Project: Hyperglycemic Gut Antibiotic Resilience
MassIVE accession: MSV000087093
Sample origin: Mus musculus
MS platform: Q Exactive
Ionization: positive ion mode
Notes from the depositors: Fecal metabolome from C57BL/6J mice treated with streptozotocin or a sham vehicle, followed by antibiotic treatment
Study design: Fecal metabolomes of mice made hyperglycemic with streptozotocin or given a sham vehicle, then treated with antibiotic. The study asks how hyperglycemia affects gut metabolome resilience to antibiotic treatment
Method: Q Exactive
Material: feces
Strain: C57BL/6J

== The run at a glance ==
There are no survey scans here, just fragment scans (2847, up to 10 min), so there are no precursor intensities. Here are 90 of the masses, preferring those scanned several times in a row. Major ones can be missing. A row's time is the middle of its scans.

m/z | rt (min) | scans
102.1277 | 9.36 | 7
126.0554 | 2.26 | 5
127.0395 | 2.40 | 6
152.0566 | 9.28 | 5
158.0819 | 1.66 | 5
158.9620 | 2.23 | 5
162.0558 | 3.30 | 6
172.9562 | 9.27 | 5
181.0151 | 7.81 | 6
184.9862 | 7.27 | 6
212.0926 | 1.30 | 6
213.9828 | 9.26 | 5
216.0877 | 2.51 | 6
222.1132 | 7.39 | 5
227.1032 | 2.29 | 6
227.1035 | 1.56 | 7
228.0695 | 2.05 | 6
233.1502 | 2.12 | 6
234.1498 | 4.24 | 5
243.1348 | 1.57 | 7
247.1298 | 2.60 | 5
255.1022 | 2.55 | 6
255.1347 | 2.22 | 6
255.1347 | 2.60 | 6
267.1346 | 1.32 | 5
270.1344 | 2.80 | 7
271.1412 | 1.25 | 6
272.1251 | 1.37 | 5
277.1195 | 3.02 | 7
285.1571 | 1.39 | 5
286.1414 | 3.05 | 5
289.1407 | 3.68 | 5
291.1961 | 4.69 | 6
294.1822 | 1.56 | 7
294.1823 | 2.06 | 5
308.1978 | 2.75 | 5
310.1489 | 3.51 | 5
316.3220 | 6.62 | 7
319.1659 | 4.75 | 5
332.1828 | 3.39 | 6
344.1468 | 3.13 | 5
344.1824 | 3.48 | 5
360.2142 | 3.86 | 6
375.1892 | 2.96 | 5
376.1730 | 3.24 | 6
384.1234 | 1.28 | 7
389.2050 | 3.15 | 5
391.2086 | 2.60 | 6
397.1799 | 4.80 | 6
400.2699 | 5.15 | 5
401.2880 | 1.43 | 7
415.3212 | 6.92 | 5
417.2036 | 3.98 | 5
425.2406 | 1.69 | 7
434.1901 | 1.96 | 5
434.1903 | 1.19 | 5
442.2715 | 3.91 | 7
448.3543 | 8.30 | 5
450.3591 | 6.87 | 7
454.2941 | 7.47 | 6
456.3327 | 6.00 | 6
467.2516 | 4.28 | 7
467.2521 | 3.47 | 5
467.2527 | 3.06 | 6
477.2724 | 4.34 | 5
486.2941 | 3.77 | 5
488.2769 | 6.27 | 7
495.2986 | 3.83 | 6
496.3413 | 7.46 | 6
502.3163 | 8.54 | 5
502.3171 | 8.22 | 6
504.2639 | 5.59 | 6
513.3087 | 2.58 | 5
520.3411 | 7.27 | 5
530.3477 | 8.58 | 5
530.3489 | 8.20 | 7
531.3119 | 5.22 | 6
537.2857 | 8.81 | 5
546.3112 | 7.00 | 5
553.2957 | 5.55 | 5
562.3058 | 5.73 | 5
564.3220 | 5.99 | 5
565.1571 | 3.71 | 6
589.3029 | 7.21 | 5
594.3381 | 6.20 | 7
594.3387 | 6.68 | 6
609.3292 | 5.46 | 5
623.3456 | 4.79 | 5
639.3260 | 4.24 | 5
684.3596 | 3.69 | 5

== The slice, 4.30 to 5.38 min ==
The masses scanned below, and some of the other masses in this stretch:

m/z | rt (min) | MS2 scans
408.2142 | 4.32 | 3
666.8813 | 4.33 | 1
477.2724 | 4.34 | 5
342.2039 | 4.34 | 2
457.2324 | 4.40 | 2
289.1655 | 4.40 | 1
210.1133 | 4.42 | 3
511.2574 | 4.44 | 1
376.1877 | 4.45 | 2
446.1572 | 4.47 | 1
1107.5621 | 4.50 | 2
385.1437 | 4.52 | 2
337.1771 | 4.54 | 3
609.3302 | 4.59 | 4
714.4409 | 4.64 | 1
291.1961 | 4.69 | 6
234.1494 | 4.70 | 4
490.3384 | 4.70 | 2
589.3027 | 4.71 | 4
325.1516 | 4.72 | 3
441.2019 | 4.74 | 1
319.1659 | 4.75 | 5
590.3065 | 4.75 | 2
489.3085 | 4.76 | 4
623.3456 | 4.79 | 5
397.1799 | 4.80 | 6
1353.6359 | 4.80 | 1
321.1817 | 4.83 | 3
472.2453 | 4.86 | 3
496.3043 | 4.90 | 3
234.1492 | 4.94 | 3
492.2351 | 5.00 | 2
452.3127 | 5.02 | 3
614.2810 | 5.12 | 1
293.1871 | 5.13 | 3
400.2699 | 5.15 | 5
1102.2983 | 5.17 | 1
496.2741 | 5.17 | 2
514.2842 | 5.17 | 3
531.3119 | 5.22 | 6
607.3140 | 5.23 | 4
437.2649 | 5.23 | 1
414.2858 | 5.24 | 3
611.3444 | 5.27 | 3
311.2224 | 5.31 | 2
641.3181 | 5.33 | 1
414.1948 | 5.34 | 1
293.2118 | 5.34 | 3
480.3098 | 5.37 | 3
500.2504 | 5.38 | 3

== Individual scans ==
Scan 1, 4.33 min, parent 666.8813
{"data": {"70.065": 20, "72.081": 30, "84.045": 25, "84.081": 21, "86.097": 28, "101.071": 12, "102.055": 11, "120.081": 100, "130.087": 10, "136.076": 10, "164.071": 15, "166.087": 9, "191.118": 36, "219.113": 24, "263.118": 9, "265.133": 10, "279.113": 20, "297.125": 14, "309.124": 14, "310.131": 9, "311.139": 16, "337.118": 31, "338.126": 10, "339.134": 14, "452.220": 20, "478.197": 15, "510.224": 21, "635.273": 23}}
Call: Low-mass fragments fit 120.081 C8H10N+, 102.055 C4H8NO2+, 101.071 C4H9N2O+, 86.097 C5H12N+, 84.081 C5H10N+, 84.045 C4H6NO+, 72.081 C4H10N+, 70.065 C4H8N+. Possible markers: 120.081 (phenylalanine immonium), 86.097 (leucine or isoleucine immonium), 84.081 (lysine or pipecolate immonium). Formula: undetermined. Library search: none.

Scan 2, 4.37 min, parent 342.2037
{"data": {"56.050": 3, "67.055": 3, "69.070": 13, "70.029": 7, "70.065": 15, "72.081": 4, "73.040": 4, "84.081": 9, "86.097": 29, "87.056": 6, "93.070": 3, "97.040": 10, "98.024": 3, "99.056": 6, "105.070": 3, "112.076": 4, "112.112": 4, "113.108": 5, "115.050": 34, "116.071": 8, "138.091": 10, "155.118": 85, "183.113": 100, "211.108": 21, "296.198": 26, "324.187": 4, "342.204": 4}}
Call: Ion C16H28N3O5+, likely [M+H]+ of C16H27N3O5; structure open. Likely class: Carboxylic acids and derivatives.
Peaks:
- 342.204 C16H28N3O5+ (precursor)
- 296.198 C15H26N3O3+ (loss of CH2O2)
- 211.108 C10H15N2O3+
- 183.113 C9H15N2O2+
- 155.118 C8H15N2O+
- 138.091 C8H12NO+
- 116.071 C5H10NO2+
- 115.050 C4H7N2O2+
- 113.108 C6H13N2+
- 112.112 C7H14N+
- 99.056 C4H7N2O+
- 97.040 C4H5N2O+
- 87.056 C3H7N2O+
- 86.097 C5H12N+
- 84.081 C5H10N+
- 70.065 C4H8N+
- 70.029 C3H4NO+
- 69.070 C5H9+

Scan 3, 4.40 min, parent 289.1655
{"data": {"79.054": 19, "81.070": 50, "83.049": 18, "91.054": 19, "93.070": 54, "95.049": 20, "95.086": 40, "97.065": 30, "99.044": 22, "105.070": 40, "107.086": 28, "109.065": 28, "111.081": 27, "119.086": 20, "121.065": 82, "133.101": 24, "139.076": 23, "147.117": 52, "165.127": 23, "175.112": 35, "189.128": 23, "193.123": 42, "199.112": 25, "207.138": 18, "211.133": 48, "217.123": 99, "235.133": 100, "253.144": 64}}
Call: Losses from the precursor: 2 H2O to 253.144, 3 H2O to 235.133. Low-mass fragments fit 107.086 C8H11+, 95.086 C7H11+, 93.070 C7H9+, 81.070 C6H9+, 79.054 C6H7+. Formula: undetermined. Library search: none.

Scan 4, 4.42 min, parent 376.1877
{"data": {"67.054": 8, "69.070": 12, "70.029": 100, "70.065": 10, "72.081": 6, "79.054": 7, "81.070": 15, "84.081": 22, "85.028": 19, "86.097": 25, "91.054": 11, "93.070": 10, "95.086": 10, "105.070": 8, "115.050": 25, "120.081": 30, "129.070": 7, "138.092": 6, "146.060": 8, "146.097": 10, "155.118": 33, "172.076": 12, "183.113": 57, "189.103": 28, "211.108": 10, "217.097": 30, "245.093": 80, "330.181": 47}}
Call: Tentatively CCC(C)C(NC(=O)CC1NC(=O)C(Cc2ccccc2)NC1=O)C(=O)O or a related isomer (C19H25N3O5, [M+H]+).
Possible structures for C19H25N3O5 [M+H]+ (probability):
- 33% CCC(C)C(NC(=O)CC1NC(=O)C(Cc2ccccc2)NC1=O)C(=O)O
- 67% not listed
Peaks:
- 330.181 C18H24N3O3+ (loss of CH2O2)
- 245.093 C13H13N2O3+
- 217.097 C12H13N2O2+
- 211.108 C10H15N2O3+
- 189.103 C11H13N2O+
- 183.113 C9H15N2O2+
- 172.076 C11H10NO+
- 155.118 C8H15N2O+
- 146.097 C10H12N+
- 146.060 C9H8NO+
- 138.092 C8H12NO+
- 129.070 C10H9+
- 120.081 C8H10N+
- 115.050 C4H7N2O2+
- 105.070 C8H9+
- 95.086 C7H11+
- 93.070 C7H9+
- 91.054 C7H7+
- 86.097 C5H12N+
- 85.028 C4H5O2+
- 84.081 C5H10N+
- 81.070 C6H9+
- 79.054 C6H7+
- 72.081 C4H10N+
- 70.065 C4H8N+
- 70.029 C3H4NO+
- 69.070 C5H9+
- 67.054 C5H7+

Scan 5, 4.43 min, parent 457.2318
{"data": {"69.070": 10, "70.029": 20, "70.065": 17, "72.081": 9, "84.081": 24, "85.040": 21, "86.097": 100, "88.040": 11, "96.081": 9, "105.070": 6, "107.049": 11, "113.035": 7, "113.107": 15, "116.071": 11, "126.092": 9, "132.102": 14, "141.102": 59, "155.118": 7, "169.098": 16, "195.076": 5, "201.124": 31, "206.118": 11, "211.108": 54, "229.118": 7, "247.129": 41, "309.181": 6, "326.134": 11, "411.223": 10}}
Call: Low-mass fragments fit 116.071 C5H10NO2+, 113.107 C6H13N2+, 113.035 C4H5N2O2+, 105.070 C8H9+, 96.081 C6H10N+, 88.040 C3H6NO2+, 86.097 C5H12N+, 85.040 C3H5N2O+, 84.081 C5H10N+, 72.081 C4H10N+, 70.065 C4H8N+, 70.029 C3H4NO+, 69.070 C5H9+. Possible markers: 86.097 (leucine or isoleucine immonium), 84.081 (lysine or pipecolate immonium), 70.065 (proline immonium). Candidate ion formulas, none certain: C25H33N2O6+ 0.32; C20H33N4O8+ 0.12. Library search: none.

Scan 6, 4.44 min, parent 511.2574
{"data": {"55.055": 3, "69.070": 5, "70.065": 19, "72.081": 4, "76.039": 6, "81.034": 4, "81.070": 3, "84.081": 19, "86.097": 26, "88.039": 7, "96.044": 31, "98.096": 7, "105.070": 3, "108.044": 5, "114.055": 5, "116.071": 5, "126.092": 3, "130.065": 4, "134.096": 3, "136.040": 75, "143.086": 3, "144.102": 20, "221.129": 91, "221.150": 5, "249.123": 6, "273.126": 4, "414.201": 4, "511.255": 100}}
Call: Low-mass fragments fit 144.102 C7H14NO2+, 116.071 C5H10NO2+, 114.055 C5H8NO2+, 98.096 C6H12N+, 88.039 C3H6NO2+, 86.097 C5H12N+, 84.081 C5H10N+, 76.039 C2H6NO2+, 70.065 C4H8N+, 69.070 C5H9+. Possible markers: 84.081 (lysine or pipecolate immonium), 70.065 (proline immonium). Formula: undetermined. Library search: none.

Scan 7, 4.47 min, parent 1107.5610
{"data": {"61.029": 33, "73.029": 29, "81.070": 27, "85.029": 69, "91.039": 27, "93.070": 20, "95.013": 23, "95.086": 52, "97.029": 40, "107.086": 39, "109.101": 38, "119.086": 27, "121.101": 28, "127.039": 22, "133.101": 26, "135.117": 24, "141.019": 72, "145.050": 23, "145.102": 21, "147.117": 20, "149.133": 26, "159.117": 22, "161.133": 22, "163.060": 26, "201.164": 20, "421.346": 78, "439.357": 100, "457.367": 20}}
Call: Tentatively CC1(C)CC2C3=CCC4C5(C)CCC(OC6OC(C(=O)O)C(O)C(O)C6OC6OC(CO)C(O)C(O)C6OC6OC(CO)C(O)C(O)C6O)C(C)(CO)C5CCC4(C)C3(C)CCC2(C)C(OC2OCC(O)C(O)C2O)C1O or a related isomer (C53H86O24, [M+H]+). Likely class: Prenol lipids.
Peaks:
- 457.367 C30H49O3+
- 439.357 C30H47O2+
- 421.346 C30H45O+
- 201.164 C15H21+
- 163.060 C6H11O5+
- 161.133 C12H17+
- 159.117 C12H15+
- 149.133 C11H17+
- 147.117 C11H15+
- 145.102 C11H13+
- 145.050 C6H9O4+
- 141.019 C6H5O4+
- 135.117 C10H15+
- 133.101 C10H13+
- 127.039 C6H7O3+
- 121.101 C9H13+
- 119.086 C9H11+
- 109.101 C8H13+
- 107.086 C8H11+
- 97.029 C5H5O2+
- 95.086 C7H11+
- 95.013 C5H3O2+
- 93.070 C7H9+
- 91.039 C3H7O3+
- 85.029 C4H5O2+
- 81.070 C6H9+
- 73.029 C3H5O2+
- 61.029 C2H5O2+

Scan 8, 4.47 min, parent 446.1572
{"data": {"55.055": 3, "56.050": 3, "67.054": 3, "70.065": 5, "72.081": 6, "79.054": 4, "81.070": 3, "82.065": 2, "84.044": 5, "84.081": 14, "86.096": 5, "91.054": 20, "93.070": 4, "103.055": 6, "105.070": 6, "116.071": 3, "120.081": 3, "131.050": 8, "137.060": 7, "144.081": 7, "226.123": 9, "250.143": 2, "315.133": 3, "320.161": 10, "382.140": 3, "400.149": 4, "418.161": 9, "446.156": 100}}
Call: Losses from the precursor: CO to 418.161, CH2O2 + H2O to 382.140. Candidate ion formulas, none certain: C21H24N3O8+ 0.70; C25H24N3O3S+ 0.08. The first would be C21H23N3O8 as [M+H]+. If C21H24N3O8+: fragment formulas: 418.161 C20H24N3O7+, 400.149 C20H22N3O6+, 382.140 C20H20N3O5+, 250.143 C14H20NO3+, 226.123 C15H16NO+, 144.081 C10H10N+, 137.060 C8H9O2+, 131.050 C9H7O+, 120.081 C8H10N+, 116.071 C5H10NO2+, 105.070 C8H9+, 103.055 C8H7+, 93.070 C7H9+, 91.054 C7H7+, 86.096 C5H12N+, 84.081 C5H10N+, 84.044 C4H6NO+, 82.065 C5H8N+, 81.070 C6H9+, 79.054 C6H7+, 72.081 C4H10N+, 70.065 C4H8N+, 67.054 C5H7+, 56.050 C3H6N+, 55.055 C4H7+. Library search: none.

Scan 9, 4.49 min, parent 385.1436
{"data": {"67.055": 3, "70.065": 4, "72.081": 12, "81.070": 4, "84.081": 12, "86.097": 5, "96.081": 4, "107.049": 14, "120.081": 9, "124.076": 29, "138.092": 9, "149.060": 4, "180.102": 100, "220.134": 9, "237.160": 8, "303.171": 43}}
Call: Low-mass fragments fit 120.081 C8H10N+, 84.081 C5H10N+, 72.081 C4H10N+. Candidate ion formulas, none certain: C17H25N2O6S+ 0.19. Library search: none.

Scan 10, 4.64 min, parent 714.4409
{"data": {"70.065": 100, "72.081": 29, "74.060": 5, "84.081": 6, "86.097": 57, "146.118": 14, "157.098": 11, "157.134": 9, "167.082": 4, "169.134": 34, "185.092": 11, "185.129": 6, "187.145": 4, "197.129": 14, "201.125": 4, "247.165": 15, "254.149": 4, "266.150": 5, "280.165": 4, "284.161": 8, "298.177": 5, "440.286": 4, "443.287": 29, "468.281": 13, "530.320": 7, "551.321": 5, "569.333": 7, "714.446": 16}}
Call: Low-mass fragments fit 86.097 C5H12N+, 84.081 C5H10N+, 72.081 C4H10N+, 70.065 C4H8N+. Possible markers: 86.097 (leucine or isoleucine immonium), 70.065 (proline immonium). Formula: undetermined. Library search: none.

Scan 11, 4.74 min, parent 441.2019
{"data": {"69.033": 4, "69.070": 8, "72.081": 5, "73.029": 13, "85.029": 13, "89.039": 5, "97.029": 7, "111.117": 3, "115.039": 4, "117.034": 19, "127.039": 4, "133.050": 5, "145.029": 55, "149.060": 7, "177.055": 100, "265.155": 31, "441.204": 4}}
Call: Likely Diferuloyl putrescine, COc1cc(C=CC(=O)NCCCCNC(=O)C=Cc2ccc(O)c(OC)c2)ccc1O (C24H28N2O6, [M+H]+). Likely class: Cinnamic acids and derivatives.
Possible structures for C24H28N2O6 [M+H]+ (probability):
- 84% Diferuloyl putrescine, COc1cc(C=CC(=O)NCCCCNC(=O)C=Cc2ccc(O)c(OC)c2)ccc1O
- 16% not listed
Peaks:
- 441.204 C24H29N2O6+ (precursor)
- 265.155 C14H21N2O3+
- 177.055 C10H9O3+ feruloyl acylium
- 149.060 C9H9O2+
- 145.029 C9H5O2+
- 133.050 C5H9O4+
- 117.034 C8H5O+
- 115.039 C5H7O3+
- 97.029 C5H5O2+
- 89.039 C7H5+
- 85.029 C4H5O2+
- 73.029 C3H5O2+
- 72.081 C4H10N+
- 69.070 C5H9+
- 69.033 C4H5O+

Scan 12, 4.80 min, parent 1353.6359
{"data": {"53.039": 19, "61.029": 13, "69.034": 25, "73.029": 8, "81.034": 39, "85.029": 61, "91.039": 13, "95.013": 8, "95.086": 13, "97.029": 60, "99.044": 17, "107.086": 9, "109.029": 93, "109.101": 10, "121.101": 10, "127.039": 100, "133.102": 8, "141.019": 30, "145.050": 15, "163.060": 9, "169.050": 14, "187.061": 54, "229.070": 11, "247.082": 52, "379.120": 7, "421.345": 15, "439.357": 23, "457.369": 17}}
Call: Tentative composition C63H101O31+.
Peaks:
- 457.369 C30H49O3+
- 439.357 C30H47O2+
- 421.345 C30H45O+
- 379.120 C22H19O6+
- 247.082 C10H15O7+
- 229.070 C10H13O6+
- 187.061 C8H11O5+
- 169.050 C8H9O4+
- 163.060 C6H11O5+
- 145.050 C6H9O4+
- 141.019 C6H5O4+
- 133.102 C10H13+
- 127.039 C6H7O3+
- 121.101 C9H13+
- 109.101 C8H13+
- 109.029 C6H5O2+
- 107.086 C8H11+
- 99.044 C5H7O2+
- 97.029 C5H5O2+
- 95.086 C7H11+
- 95.013 C5H3O2+
- 91.039 C3H7O3+
- 85.029 C4H5O2+
- 81.034 C5H5O+
- 73.029 C3H5O2+
- 69.034 C4H5O+
- 61.029 C2H5O2+
- 53.039 C4H5+

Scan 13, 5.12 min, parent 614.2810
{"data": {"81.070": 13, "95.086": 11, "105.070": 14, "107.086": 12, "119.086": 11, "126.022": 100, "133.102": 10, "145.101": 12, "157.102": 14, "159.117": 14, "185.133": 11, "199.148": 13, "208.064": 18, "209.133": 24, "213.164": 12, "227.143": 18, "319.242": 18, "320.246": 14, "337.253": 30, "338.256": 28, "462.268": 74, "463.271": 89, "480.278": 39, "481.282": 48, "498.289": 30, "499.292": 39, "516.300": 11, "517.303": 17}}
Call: Low-mass fragments fit 159.117 C12H15+, 157.102 C12H13+, 145.101 C11H13+, 133.102 C10H13+, 119.086 C9H11+, 107.086 C8H11+, 105.070 C8H9+, 95.086 C7H11+, 81.070 C6H9+. Candidate ion formulas, none certain: C33H44NO8S+ 0.10. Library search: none.

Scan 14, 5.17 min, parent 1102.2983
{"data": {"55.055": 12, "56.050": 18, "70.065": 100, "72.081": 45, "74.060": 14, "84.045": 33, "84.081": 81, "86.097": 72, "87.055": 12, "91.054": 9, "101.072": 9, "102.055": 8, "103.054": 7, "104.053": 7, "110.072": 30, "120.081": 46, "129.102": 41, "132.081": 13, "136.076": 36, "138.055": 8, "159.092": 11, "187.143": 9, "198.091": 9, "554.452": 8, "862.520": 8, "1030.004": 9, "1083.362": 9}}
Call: Low-mass fragments fit 159.092 C10H11N2+, 132.081 C9H10N+, 120.081 C8H10N+, 103.054 C8H7+, 102.055 C4H8NO2+, 101.072 C4H9N2O+, 91.054 C7H7+, 87.055 C3H7N2O+, 86.097 C5H12N+, 84.081 C5H10N+, 84.045 C4H6NO+, 74.060 C3H8NO+, 72.081 C4H10N+, 70.065 C4H8N+, 56.050 C3H6N+, 55.055 C4H7+. Possible markers: 120.081 (phenylalanine immonium), 86.097 (leucine or isoleucine immonium), 84.081 (lysine or pipecolate immonium). Formula: undetermined. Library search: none.

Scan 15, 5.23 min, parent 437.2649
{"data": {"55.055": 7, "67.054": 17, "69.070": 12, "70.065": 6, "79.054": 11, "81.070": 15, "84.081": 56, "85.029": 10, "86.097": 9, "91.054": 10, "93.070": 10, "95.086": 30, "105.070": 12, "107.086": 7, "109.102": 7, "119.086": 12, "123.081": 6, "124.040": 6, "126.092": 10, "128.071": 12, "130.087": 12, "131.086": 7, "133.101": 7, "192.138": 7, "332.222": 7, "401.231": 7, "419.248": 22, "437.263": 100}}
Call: Tentative composition C23H37N2O6+.
Peaks:
- 437.263 C23H37N2O6+ (precursor)
- 332.222 C20H30NO3+
- 192.138 C12H18NO+
- 133.101 C10H13+
- 131.086 C10H11+
- 130.087 C6H12NO2+
- 128.071 C6H10NO2+
- 126.092 C7H12NO+
- 124.040 C6H6NO2+
- 123.081 C8H11O+
- 119.086 C9H11+
- 109.102 C8H13+
- 107.086 C8H11+
- 105.070 C8H9+
- 95.086 C7H11+
- 93.070 C7H9+
- 91.054 C7H7+
- 86.097 C5H12N+
- 85.029 C4H5O2+
- 84.081 C5H10N+
- 81.070 C6H9+
- 79.054 C6H7+
- 70.065 C4H8N+
- 69.070 C5H9+
- 67.054 C5H7+
- 55.055 C4H7+

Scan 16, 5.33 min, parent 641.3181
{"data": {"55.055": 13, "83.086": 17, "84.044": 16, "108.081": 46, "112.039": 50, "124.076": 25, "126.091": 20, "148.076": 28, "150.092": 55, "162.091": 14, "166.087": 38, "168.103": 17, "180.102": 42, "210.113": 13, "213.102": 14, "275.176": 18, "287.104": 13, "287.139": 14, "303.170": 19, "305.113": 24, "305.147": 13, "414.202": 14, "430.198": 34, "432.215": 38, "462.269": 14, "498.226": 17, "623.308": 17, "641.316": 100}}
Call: Losses from the precursor: H2O to 623.308. Low-mass fragments fit 112.039 C5H6NO2+, 108.081 C7H10N+, 84.044 C4H6NO+, 83.086 C6H11+, 55.055 C4H7+. Possible markers: 84.044 (glutamate or glutamine fragment). Formula: undetermined. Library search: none.

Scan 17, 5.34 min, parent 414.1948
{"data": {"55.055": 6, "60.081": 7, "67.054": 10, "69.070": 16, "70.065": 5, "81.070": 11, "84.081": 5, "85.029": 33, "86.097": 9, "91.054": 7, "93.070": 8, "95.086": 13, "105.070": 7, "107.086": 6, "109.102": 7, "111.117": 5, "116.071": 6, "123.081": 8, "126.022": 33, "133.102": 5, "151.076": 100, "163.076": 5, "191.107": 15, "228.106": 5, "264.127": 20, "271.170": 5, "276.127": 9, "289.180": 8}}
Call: Ion C20H32NO6S+, likely [M+H]+ of C20H31NO6S; structure open.
Possible structures for C20H31NO6S [M+H]+ (probability):
- 19% Cc1c(O)cc2c(c1C)OC(C)(CCCC(C)C(=O)NCCS(=O)(=O)O)CC2 (in silico)
- 81% not listed
Peaks:
- 289.180 C18H25O3+
- 276.127 C12H22NO4S+
- 271.170 C18H23O2+
- 264.127 C11H22NO4S+
- 228.106 C11H18NO2S+
- 191.107 C12H15O2+
- 163.076 C10H11O2+
- 151.076 C9H11O2+
- 133.102 C10H13+
- 126.022 C2H8NO3S+
- 123.081 C8H11O+
- 116.071 C5H10NO2+
- 111.117 C8H15+
- 109.102 C8H13+
- 107.086 C8H11+
- 105.070 C8H9+
- 95.086 C7H11+
- 93.070 C7H9+
- 91.054 C7H7+
- 86.097 C5H12N+
- 85.029 C4H5O2+
- 84.081 C5H10N+
- 81.070 C6H9+
- 70.065 C4H8N+
- 69.070 C5H9+
- 67.054 C5H7+
- 60.081 C3H10N+
- 55.055 C4H7+

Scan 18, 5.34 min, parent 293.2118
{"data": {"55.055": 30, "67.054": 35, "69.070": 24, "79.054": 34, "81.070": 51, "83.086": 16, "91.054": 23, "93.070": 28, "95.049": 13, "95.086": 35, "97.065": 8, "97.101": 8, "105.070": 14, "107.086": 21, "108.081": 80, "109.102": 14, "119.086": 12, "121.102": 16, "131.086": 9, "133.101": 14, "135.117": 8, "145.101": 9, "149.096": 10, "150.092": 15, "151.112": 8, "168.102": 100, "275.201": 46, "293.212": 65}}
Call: Composition C18H29O3+; not identified further. Likely class: Fatty Acyls.
Peaks:
- 293.212 C18H29O3+ (precursor)
- 275.201 C18H27O2+ (loss of H2O)
- 151.112 C10H15O+
- 149.096 C10H13O+
- 145.101 C11H13+
- 135.117 C10H15+
- 133.101 C10H13+
- 131.086 C10H11+
- 121.102 C9H13+
- 119.086 C9H11+
- 109.102 C8H13+
- 107.086 C8H11+
- 105.070 C8H9+
- 97.101 C7H13+
- 97.065 C6H9O+
- 95.086 C7H11+
- 95.049 C6H7O+
- 93.070 C7H9+
- 91.054 C7H7+
- 83.086 C6H11+
- 81.070 C6H9+
- 79.054 C6H7+
- 69.070 C5H9+
- 67.054 C5H7+
- 55.055 C4H7+

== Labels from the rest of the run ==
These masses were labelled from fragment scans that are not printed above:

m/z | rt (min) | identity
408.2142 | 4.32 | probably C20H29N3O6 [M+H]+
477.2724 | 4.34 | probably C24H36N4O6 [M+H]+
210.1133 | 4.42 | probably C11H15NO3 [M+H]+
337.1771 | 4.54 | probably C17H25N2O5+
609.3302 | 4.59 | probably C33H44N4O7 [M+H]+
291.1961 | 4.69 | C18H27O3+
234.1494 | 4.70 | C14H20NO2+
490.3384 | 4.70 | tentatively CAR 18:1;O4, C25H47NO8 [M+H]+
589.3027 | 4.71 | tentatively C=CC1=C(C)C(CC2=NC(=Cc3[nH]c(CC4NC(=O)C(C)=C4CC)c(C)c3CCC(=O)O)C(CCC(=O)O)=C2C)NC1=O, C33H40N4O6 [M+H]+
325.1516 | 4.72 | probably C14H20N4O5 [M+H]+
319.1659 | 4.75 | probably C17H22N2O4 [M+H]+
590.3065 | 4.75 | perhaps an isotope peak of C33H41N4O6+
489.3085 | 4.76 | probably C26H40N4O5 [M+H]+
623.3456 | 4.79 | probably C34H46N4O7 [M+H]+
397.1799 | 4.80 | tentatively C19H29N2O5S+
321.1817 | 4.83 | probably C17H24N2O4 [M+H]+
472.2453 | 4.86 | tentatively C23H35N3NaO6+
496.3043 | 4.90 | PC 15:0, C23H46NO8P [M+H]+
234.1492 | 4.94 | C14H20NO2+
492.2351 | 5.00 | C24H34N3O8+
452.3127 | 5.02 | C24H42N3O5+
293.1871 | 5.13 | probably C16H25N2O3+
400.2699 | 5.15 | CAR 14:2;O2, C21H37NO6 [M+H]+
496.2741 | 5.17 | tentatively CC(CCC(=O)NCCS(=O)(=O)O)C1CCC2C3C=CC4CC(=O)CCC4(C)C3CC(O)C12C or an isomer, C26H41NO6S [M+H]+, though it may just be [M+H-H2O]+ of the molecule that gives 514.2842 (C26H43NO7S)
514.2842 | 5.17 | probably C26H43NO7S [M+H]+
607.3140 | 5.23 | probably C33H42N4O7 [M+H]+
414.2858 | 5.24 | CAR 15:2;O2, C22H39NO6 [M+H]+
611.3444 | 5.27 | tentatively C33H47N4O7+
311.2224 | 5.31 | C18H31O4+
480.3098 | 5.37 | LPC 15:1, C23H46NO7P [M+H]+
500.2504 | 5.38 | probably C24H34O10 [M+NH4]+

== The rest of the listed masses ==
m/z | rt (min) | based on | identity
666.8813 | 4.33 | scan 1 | unknown
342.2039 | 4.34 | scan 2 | probably C16H27N3O5 [M+H]+
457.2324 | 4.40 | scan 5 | unknown
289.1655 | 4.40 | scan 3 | unknown
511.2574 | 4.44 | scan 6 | unknown
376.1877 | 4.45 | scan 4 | tentatively CCC(C)C(NC(=O)CC1NC(=O)C(Cc2ccccc2)NC1=O)C(=O)O or an isomer, C19H25N3O5 [M+H]+
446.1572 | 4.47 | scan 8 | unknown
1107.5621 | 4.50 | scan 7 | tentatively CC1(C)CC2C3=CCC4C5(C)CCC(OC6OC(C(=O)O)C(O)C(O)C6OC6OC(CO)C(O)C(O)C6OC6OC(CO)C(O)C(O)C6O)C(C)(CO)C5CCC4(C)C3(C)CCC2(C)C(OC2OCC(O)C(O)C2O)C1O or an isomer, C53H86O24 [M+H]+
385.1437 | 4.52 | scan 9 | unknown
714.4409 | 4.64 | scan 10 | unknown
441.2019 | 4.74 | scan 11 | likely Diferuloyl putrescine, C24H28N2O6 [M+H]+
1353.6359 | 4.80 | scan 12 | tentatively C63H101O31+
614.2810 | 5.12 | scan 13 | unknown
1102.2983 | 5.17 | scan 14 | unknown
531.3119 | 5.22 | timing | probably [M+NH4]+ of the molecule that gives 514.2842 (C26H43NO7S)
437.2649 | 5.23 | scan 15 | tentatively C23H37N2O6+
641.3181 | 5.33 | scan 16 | unknown
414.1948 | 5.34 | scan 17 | probably C20H31NO6S [M+H]+
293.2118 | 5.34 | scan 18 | C18H29O3+

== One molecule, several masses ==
- At 5.17 min, 2 masses probably come from one molecule, C26H43NO7S: 514.2842 [M+H]+ and 531.3119 [M+NH4]+.